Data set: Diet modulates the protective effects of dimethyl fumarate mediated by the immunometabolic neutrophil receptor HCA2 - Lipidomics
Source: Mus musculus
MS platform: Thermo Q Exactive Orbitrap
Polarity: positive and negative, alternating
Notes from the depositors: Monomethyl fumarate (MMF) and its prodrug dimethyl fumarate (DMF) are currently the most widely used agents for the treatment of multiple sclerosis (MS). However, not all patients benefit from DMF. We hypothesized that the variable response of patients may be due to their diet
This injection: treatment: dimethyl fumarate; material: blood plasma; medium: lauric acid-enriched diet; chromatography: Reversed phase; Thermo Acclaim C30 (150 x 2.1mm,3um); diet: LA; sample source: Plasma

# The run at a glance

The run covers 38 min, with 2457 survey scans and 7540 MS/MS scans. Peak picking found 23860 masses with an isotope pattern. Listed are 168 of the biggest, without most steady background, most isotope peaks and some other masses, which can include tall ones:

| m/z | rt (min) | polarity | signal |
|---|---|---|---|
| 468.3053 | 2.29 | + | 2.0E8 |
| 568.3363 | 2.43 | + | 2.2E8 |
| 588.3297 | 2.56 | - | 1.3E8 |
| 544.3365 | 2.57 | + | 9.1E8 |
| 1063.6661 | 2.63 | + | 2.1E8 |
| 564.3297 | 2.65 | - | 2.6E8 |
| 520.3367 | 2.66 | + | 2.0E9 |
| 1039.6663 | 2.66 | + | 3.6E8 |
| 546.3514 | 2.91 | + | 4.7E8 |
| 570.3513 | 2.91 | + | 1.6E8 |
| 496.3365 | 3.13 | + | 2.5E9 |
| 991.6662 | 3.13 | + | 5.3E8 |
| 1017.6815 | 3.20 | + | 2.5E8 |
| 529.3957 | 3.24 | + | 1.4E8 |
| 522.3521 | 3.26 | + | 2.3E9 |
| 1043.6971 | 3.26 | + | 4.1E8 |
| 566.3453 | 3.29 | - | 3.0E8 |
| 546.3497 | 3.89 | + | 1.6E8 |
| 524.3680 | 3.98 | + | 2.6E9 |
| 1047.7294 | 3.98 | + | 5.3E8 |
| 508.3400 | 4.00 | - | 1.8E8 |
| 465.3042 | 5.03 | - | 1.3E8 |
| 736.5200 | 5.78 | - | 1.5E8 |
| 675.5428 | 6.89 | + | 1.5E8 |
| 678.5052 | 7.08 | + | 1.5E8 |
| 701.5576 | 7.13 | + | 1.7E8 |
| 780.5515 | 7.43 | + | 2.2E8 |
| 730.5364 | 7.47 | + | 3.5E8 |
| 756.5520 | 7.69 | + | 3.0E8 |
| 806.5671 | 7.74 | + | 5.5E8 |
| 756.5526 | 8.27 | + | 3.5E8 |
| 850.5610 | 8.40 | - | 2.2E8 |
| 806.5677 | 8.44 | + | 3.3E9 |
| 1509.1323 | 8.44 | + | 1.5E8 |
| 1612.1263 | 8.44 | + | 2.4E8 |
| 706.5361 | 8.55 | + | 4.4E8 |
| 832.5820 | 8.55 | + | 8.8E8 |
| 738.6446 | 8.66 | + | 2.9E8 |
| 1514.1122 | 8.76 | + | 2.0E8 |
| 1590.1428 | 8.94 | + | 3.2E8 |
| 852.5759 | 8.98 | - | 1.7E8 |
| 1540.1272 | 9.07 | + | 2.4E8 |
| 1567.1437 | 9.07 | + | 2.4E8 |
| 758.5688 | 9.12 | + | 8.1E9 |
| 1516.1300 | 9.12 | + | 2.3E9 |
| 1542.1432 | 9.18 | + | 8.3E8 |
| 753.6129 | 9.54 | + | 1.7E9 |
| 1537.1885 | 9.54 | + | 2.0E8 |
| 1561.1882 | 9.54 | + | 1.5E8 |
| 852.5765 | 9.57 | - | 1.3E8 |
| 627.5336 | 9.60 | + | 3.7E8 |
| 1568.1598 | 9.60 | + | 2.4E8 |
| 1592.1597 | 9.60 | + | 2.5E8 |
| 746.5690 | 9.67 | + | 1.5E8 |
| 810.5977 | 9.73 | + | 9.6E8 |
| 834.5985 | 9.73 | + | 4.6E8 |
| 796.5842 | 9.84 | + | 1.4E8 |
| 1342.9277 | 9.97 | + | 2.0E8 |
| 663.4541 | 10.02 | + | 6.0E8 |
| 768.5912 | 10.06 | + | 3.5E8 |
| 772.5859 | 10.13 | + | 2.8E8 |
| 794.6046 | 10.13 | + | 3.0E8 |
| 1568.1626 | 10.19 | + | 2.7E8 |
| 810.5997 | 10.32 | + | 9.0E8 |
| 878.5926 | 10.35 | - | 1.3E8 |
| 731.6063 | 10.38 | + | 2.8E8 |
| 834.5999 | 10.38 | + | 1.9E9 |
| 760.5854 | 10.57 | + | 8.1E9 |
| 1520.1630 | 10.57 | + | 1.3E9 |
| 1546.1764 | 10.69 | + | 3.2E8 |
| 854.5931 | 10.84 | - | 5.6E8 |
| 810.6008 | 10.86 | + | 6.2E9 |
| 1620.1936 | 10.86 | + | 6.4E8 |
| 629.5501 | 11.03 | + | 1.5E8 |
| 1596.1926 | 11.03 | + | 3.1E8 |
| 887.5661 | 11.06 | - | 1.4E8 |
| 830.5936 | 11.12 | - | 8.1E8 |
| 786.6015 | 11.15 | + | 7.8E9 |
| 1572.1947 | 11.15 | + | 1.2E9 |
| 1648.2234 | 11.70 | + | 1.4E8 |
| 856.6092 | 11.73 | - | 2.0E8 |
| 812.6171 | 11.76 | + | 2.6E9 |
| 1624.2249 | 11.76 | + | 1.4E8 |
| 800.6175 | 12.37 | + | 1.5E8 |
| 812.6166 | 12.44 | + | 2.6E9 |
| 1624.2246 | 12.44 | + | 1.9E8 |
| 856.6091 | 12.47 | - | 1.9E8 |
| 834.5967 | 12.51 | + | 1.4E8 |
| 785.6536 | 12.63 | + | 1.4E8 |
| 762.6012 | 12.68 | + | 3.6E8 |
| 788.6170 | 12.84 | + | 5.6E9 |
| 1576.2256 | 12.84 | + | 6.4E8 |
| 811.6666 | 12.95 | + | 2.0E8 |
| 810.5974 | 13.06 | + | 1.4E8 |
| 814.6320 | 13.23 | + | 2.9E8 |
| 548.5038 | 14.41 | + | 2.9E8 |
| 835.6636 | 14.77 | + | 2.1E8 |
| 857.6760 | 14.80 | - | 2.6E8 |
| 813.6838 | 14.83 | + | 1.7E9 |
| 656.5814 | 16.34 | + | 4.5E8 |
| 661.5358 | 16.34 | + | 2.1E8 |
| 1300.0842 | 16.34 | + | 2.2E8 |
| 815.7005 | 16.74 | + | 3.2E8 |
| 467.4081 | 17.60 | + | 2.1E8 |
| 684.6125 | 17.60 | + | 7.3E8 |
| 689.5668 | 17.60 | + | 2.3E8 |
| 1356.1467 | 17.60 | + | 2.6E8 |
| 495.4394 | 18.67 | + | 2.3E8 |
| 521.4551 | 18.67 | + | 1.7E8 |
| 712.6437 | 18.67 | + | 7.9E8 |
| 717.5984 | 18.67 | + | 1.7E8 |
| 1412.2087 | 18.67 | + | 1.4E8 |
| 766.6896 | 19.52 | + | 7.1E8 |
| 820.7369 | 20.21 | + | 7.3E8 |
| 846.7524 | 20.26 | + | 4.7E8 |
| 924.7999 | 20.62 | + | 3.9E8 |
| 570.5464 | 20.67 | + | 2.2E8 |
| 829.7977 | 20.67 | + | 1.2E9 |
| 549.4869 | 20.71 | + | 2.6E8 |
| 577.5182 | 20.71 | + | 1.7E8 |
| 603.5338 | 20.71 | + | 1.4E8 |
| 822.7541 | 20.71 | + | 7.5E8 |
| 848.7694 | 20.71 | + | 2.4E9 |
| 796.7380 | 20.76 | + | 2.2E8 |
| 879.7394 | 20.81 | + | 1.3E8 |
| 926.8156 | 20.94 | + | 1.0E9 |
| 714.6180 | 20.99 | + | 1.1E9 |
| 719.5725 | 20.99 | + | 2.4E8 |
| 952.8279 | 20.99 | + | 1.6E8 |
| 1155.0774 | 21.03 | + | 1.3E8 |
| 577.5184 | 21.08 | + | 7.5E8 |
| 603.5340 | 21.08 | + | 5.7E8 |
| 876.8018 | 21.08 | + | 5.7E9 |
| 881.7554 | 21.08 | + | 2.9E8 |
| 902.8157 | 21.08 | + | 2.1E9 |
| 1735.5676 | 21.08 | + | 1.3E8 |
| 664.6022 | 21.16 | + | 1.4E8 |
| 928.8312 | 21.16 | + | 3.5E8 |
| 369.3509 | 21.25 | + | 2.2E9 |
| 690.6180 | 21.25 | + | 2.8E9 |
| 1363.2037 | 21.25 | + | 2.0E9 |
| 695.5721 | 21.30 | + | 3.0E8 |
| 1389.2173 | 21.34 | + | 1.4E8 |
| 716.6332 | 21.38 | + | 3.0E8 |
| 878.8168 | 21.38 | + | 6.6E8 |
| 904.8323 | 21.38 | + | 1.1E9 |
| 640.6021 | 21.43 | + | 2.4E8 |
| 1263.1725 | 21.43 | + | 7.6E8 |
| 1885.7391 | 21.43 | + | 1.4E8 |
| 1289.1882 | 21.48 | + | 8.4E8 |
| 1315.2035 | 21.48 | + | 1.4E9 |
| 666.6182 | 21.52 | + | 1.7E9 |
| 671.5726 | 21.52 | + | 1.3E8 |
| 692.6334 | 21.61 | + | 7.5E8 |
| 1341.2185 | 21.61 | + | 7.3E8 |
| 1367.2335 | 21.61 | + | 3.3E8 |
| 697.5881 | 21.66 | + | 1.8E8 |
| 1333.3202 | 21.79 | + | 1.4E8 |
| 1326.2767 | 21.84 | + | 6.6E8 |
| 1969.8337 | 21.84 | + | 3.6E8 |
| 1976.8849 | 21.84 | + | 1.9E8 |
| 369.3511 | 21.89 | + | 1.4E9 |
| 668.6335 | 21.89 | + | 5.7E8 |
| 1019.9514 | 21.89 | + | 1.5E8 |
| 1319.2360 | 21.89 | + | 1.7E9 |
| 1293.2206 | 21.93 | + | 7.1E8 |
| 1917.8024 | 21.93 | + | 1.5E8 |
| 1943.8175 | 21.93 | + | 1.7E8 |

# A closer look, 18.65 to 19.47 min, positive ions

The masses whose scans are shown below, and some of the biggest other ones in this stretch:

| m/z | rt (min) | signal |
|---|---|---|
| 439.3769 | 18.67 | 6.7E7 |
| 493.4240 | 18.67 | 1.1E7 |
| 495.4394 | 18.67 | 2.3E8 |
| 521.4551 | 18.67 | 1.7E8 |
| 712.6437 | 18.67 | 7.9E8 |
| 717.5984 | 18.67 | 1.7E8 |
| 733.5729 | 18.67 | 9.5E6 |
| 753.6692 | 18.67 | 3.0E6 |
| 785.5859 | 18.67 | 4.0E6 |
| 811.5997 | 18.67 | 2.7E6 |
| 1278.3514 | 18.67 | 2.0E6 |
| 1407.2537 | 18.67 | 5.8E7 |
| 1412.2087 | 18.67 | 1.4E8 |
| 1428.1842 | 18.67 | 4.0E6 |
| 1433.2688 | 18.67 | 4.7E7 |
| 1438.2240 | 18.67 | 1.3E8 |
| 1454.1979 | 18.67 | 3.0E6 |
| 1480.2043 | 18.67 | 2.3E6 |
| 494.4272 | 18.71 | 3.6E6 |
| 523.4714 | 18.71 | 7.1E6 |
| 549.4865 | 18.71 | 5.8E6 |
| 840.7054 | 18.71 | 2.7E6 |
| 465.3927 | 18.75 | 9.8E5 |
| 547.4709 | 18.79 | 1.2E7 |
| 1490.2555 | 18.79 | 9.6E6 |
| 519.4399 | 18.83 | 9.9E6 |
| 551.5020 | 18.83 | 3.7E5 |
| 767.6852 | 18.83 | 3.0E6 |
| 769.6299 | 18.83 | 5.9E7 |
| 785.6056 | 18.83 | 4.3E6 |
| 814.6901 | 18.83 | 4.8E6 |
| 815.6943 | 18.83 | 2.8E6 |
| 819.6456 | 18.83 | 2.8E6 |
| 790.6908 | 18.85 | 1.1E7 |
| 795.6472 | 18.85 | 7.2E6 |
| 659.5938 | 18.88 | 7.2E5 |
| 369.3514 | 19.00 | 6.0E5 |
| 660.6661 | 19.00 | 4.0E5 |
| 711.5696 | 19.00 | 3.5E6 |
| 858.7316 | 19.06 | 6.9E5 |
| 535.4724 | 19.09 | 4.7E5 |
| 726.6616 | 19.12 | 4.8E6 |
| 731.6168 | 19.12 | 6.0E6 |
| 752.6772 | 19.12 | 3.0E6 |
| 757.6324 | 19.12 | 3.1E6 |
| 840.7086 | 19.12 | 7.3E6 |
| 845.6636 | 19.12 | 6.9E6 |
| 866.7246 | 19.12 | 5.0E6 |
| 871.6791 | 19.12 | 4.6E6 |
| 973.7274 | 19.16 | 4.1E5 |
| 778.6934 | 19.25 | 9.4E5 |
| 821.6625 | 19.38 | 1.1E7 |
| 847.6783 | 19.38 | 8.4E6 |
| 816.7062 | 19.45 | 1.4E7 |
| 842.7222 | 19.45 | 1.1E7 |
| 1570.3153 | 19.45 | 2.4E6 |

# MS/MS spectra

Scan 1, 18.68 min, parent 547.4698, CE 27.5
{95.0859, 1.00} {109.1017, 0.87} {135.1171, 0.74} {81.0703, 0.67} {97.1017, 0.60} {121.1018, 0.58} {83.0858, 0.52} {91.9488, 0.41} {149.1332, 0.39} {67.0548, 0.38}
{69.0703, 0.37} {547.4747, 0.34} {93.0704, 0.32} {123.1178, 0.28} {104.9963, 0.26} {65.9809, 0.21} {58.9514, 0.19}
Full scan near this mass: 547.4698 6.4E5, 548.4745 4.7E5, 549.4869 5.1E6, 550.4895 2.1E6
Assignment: Formula candidates: C35H63O4+ 0.64; C33H64NaO4+ 0.16. Low-mass fragments fit 135.1171 C10H15+, 109.1017 C8H13+, 97.1017 C7H13+, 95.0859 C7H11+, 81.0703 C6H9+.

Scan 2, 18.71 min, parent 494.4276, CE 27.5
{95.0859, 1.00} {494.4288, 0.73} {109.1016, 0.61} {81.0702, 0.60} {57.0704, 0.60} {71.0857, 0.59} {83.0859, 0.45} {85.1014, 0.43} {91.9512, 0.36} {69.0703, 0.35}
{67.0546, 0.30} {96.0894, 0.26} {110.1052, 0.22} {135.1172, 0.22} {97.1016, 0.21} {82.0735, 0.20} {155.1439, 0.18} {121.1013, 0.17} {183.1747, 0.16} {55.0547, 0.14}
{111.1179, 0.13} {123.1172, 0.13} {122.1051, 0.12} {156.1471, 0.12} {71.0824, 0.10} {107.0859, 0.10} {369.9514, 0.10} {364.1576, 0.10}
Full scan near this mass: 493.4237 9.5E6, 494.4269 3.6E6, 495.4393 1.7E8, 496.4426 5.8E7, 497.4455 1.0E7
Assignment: Best ion formula, uncertain: C31H57O4+.

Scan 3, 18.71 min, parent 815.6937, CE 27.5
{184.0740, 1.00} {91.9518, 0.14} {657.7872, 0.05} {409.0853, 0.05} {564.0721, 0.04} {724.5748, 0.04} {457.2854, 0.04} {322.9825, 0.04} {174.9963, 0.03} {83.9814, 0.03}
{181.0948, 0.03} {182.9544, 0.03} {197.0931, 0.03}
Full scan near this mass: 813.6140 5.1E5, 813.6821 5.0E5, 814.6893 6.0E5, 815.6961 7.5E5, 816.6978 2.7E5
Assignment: Likely formula C47H95N2O6P ([M+H]+, ion C47H96N2O6P+).

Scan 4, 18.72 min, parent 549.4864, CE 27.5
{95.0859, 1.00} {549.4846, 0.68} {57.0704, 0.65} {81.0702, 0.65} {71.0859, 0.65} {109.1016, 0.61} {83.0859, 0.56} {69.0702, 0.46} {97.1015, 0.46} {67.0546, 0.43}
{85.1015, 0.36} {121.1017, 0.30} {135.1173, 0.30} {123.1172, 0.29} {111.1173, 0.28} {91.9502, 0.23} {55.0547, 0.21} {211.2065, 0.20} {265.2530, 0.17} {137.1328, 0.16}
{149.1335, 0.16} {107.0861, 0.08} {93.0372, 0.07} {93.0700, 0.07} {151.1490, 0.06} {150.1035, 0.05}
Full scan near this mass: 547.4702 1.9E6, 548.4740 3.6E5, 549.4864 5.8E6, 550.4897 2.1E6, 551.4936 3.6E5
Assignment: Likely formula C35H66O5 ([M+H-H2O]+, ion C35H65O4+).

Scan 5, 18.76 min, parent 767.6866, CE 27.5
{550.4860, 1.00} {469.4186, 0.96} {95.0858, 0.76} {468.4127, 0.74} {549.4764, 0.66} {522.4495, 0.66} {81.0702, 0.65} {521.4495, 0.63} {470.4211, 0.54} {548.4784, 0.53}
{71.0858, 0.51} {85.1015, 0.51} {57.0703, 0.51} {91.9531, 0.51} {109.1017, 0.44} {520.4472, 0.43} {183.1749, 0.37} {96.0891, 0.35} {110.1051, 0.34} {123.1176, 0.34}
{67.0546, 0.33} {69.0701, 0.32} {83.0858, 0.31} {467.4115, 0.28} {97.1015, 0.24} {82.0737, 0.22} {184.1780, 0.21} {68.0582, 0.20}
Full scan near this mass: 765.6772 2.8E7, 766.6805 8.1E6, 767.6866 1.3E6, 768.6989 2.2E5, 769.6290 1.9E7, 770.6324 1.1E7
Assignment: Low-mass fragments fit 95.0858 C7H11+, 85.1015 C6H13+, 81.0702 C6H9+, 71.0858 C5H11+, 57.0703 C4H9+.

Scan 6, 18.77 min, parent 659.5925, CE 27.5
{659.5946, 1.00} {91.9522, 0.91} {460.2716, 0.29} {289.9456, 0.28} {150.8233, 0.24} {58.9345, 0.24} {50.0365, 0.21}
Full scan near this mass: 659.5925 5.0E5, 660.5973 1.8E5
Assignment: Reads as inorganic or metal-containing ion.

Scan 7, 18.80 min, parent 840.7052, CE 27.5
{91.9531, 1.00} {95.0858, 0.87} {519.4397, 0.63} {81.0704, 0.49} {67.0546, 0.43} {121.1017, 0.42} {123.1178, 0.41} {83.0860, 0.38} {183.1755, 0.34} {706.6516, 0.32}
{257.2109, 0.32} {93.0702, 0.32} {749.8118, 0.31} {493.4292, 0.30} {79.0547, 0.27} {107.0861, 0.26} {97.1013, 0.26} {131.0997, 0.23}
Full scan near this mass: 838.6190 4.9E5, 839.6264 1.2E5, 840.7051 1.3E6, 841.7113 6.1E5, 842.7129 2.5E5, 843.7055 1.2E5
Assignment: Fragments: 519.4397 C33H59O4+, 95.0858 C7H11+, 81.0704 C6H9+. Best ion formula, uncertain: C53H94NO6+.

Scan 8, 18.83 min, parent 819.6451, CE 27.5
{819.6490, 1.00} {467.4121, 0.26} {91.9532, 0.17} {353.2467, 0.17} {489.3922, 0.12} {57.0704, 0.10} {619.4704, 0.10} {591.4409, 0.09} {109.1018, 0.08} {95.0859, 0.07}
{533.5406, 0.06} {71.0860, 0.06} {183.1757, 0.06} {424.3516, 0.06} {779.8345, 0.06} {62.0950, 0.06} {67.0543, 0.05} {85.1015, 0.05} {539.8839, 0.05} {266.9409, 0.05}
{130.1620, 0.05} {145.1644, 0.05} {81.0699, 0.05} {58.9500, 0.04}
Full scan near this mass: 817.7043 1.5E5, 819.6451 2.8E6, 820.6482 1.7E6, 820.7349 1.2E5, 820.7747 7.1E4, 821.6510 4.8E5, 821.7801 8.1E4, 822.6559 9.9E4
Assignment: Best ion formula, uncertain: C51H88NaO6+.

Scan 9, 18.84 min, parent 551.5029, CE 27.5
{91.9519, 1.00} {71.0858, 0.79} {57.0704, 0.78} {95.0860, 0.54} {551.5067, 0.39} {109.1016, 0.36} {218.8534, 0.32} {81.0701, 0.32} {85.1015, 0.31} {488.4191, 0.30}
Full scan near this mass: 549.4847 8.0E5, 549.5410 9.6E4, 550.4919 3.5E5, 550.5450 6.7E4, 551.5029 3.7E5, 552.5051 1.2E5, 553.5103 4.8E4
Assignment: The ion is C35H67O4+. Likely class: Glycerolipids.

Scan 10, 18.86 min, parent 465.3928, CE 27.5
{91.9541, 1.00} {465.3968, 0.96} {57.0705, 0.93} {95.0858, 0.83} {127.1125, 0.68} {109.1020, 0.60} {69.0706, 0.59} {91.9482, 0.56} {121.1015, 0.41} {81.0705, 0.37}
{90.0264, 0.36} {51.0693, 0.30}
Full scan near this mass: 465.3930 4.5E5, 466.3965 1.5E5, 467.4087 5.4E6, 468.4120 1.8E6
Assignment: The ion is C29H53O4+. Likely class: Glycerolipids. This scan alone may not settle the call.

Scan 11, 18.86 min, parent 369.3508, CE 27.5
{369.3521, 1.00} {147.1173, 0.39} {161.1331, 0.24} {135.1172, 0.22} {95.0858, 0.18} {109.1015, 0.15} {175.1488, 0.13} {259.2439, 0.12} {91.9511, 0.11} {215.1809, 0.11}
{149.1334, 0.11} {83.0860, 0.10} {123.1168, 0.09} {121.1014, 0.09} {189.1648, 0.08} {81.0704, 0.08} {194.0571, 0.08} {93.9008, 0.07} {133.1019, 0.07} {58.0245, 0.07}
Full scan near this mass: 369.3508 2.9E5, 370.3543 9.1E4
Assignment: The ion is C27H45+. May be an in-source fragment.

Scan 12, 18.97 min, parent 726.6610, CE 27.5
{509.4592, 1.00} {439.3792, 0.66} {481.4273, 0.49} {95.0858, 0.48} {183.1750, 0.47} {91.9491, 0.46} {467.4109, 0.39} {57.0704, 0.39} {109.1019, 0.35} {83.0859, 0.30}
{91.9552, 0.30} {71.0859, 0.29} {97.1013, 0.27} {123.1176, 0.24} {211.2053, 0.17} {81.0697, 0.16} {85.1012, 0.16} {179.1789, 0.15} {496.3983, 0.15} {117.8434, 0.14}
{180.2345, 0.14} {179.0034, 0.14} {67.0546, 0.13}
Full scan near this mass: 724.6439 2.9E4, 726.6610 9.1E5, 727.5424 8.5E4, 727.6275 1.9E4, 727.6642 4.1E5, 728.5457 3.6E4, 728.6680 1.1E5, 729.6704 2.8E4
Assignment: Level 3: TG 41:0 | C44H84O6 | [M+NH4]+.

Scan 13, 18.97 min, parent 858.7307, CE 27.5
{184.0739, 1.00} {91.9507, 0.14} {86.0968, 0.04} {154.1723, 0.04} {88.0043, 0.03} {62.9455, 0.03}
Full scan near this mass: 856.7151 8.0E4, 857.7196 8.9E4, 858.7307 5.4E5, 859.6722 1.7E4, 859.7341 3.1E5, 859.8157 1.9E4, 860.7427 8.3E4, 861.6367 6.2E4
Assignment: Peaks explained: 184.0739 C5H15NO4P+, 86.0968 C5H12N+. Lipid: PC O-42:1 (C50H100NO7P, [M+H]+).

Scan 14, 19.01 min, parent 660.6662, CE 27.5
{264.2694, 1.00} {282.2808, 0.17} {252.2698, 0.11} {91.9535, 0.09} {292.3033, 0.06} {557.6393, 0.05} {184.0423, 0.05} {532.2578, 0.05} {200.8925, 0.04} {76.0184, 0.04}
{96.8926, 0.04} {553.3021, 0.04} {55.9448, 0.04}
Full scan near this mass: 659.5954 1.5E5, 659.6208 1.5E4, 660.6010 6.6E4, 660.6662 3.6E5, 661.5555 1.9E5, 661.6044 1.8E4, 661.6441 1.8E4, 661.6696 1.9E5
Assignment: Lipid: Cer 18:1;O2/26:0 (C44H87NO3, [M+H-H2O]+).

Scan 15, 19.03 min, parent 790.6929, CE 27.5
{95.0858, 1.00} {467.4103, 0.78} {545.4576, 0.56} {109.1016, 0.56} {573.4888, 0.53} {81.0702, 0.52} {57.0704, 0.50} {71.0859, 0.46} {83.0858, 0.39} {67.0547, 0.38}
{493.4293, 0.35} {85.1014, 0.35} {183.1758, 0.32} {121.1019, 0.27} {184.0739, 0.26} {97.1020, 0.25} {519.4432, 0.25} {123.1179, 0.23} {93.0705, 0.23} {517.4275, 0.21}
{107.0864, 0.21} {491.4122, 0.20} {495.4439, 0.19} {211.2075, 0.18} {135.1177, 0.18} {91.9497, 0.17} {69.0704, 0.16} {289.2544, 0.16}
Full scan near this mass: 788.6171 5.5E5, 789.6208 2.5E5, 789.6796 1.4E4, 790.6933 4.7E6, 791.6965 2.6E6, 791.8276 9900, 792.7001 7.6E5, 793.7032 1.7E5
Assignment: triacylglycerol; TG 46:3; C49H88O6; [M+NH4]+.

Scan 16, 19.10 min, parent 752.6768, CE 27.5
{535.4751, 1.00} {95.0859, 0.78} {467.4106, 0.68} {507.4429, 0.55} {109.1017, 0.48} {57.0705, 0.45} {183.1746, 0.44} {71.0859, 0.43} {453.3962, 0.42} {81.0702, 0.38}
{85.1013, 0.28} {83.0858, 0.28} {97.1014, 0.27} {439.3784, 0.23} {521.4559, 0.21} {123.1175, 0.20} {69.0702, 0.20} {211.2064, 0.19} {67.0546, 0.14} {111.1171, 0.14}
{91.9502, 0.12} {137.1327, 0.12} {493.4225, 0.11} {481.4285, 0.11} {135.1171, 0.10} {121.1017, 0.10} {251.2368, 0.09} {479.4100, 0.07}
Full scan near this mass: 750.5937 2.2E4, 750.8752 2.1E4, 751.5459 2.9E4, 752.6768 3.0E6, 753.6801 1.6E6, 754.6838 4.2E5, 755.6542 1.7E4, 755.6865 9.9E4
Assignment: Peaks explained: 535.4751 C34H63O4+, 507.4429 C32H59O4+, 467.4106 C29H55O4+, 95.0859 C7H11+. Lipid: TG 43:1 (C46H86O6, [M+NH4]+).

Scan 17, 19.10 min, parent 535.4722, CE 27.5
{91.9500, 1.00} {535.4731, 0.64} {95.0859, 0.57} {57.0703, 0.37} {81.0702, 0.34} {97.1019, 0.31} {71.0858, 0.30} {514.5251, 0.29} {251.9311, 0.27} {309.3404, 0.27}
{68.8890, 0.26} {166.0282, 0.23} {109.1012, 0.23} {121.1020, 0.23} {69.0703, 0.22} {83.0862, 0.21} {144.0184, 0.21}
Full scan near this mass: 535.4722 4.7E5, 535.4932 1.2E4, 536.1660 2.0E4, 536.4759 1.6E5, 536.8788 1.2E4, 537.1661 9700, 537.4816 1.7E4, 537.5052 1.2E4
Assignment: The ion is C34H63O4+. This scan alone may not settle the call.

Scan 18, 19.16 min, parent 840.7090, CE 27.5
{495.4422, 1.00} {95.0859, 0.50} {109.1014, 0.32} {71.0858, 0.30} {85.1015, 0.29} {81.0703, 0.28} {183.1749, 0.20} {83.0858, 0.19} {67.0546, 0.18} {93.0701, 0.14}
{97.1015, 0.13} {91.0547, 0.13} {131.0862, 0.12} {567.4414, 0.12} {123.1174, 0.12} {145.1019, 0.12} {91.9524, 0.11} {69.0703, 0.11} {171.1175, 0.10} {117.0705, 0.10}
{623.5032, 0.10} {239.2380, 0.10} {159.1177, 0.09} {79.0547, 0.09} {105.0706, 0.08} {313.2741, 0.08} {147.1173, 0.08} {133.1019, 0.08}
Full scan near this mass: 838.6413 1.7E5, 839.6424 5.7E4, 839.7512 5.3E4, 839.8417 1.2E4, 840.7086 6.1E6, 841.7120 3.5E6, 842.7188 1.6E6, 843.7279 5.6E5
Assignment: Fragment formulas: 495.4422 C31H59O4+, 109.1014 C8H13+, 95.0859 C7H11+, 85.1015 C6H13+, 81.0703 C6H9+, 71.0858 C5H11+. Level 3: TG 50:6 | C53H90O6 | [M+NH4]+.

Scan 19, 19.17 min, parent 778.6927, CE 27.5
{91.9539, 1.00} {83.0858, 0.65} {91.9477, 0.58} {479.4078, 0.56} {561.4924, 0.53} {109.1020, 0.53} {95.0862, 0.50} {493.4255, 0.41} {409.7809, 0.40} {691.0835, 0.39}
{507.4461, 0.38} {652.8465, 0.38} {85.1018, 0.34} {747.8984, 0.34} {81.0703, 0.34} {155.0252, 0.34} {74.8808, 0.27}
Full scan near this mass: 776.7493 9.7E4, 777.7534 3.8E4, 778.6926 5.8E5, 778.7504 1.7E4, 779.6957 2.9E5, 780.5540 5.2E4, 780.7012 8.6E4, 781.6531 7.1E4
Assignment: [M+NH4]+ of TG 45:2, C48H88O6 (rule-based lipid annotation).

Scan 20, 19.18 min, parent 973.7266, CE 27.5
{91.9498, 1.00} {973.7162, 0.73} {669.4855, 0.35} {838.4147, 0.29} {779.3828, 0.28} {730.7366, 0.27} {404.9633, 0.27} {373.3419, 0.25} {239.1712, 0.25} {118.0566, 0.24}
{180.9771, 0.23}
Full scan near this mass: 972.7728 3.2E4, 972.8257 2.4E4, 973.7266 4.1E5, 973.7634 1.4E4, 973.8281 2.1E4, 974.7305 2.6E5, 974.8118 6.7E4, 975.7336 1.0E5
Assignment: The ion is C63H98NaO6+. This scan alone may not settle the call. Some main peaks are unassigned, so the spectrum may be mixed.

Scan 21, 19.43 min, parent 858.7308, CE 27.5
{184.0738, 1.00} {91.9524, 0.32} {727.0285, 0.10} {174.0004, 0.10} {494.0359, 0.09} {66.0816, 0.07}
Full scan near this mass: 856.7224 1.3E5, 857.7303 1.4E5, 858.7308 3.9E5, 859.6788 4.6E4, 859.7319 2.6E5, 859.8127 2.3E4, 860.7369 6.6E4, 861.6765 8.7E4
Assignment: Lipid: PC O-42:1 (C50H100NO7P, [M+H]+).

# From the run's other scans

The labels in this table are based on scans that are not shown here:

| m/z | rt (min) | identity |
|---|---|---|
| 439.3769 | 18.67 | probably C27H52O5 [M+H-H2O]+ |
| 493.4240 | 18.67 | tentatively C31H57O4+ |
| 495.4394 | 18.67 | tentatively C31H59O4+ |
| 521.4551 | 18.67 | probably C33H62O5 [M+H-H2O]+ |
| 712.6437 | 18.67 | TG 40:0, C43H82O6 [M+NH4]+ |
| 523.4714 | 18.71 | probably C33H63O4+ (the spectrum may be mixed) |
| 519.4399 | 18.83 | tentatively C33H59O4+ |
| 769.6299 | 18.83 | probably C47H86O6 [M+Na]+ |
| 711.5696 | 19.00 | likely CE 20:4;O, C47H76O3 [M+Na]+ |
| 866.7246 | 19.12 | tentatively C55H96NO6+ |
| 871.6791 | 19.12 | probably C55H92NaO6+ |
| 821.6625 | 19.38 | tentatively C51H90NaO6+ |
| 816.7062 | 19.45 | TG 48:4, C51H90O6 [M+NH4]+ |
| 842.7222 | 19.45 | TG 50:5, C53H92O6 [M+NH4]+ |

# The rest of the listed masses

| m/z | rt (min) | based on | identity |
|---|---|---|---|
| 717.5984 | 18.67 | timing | probably [M+Na]+ of the molecule that gives 712.6437 (TG 40:0) |
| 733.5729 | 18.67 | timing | probably [M+K]+ of the molecule that gives 712.6437 (TG 40:0) |
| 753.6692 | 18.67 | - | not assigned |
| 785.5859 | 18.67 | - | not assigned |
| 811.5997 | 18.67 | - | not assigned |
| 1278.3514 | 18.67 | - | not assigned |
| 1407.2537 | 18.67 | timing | probably [2M+NH4]+ of the molecule that gives 712.6437 (TG 40:0) |
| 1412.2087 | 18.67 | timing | probably [2M+Na]+ of the molecule that gives 712.6437 (TG 40:0) |
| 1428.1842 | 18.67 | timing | probably [2M+K]+ of the molecule that gives 712.6437 (TG 40:0) |
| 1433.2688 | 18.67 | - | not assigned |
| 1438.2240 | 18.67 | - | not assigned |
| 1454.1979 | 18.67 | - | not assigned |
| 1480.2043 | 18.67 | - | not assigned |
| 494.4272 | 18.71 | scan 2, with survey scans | probably an isotope peak of 493.4240 |
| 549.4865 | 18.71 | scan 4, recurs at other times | probably C35H66O5 [M+H-H2O]+ (perhaps background, or a peak's tail) |
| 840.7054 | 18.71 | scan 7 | tentatively C53H94NO6+ |
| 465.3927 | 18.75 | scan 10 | probably C29H53O4+ |
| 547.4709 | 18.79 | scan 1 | not assigned |
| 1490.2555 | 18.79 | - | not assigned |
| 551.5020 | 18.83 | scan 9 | C35H67O4+ |
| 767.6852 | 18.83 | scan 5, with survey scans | probably an isotope peak of 764.6749 |
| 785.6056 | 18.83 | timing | probably [M+K]+ of the molecule that gives 769.6299 (C47H86O6) |
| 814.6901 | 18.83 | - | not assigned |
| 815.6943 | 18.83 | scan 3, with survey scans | probably an isotope peak of 814.6901, and not the ion that its scan alone suggests |
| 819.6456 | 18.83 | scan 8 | tentatively C51H88NaO6+ |
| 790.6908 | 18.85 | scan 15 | TG 46:3, C49H88O6 [M+NH4]+ |
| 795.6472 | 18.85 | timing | probably [M+Na]+ of the molecule that gives 790.6908 (TG 46:3) |
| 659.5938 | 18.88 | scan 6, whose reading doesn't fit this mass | not assigned |
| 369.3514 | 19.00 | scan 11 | C27H45+ |
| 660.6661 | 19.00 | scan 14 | Cer 18:1;O2/26:0, C44H87NO3 [M+H-H2O]+ |
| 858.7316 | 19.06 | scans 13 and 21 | PC O-42:1, C50H100NO7P [M+H]+ |
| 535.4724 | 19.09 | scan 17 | probably C34H63O4+ |
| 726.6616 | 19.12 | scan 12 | TG 41:0, C44H84O6 [M+NH4]+ |
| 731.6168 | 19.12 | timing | probably [M+Na]+ of the molecule that gives 726.6616 (TG 41:0) |
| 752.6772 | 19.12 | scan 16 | TG 43:1, C46H86O6 [M+NH4]+ |
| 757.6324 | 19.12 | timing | probably [M+Na]+ of the molecule that gives 752.6772 (TG 43:1) |
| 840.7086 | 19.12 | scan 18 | TG 50:6, C53H90O6 [M+NH4]+ |
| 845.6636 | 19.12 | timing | probably [M+Na]+ of the molecule that gives 840.7086 (TG 50:6) |
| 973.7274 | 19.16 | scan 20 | probably C63H98NaO6+ (the spectrum may be mixed) |
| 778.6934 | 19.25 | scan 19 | TG 45:2, C48H88O6 [M+NH4]+ |
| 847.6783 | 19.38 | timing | probably [M+Na]+ of the molecule that gives 842.7222 (TG 50:5) |
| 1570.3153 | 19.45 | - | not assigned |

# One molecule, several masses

- At 18.67 min, 6 masses probably come from one molecule, TG 40:0 (C43H82O6): 712.6437 [M+NH4]+, 717.5984 [M+Na]+, 733.5729 [M+K]+, 1412.2087 [2M+Na]+, 1407.2537 [2M+NH4]+ and 1428.1842 [2M+K]+.
- At 18.83 min, 2 masses probably come from one molecule, C47H86O6: 769.6299 [M+Na]+ and 785.6056 [M+K]+.
- At 18.85 min, 2 masses probably come from one molecule, TG 46:3 (C49H88O6): 790.6908 [M+NH4]+ and 795.6472 [M+Na]+.
- At 19.12 min, 2 masses probably come from one molecule, TG 50:6 (C53H90O6): 840.7086 [M+NH4]+ and 845.6636 [M+Na]+.
- At 19.12 min, 2 masses probably come from one molecule, TG 41:0 (C44H84O6): 726.6616 [M+NH4]+ and 731.6168 [M+Na]+.
- At 19.12 min, 2 masses probably come from one molecule, TG 43:1 (C46H86O6): 752.6772 [M+NH4]+ and 757.6324 [M+Na]+.
- At 19.45 min, 2 masses probably come from one molecule, TG 50:5 (C53H92O6): 842.7222 [M+NH4]+ and 847.6783 [M+Na]+.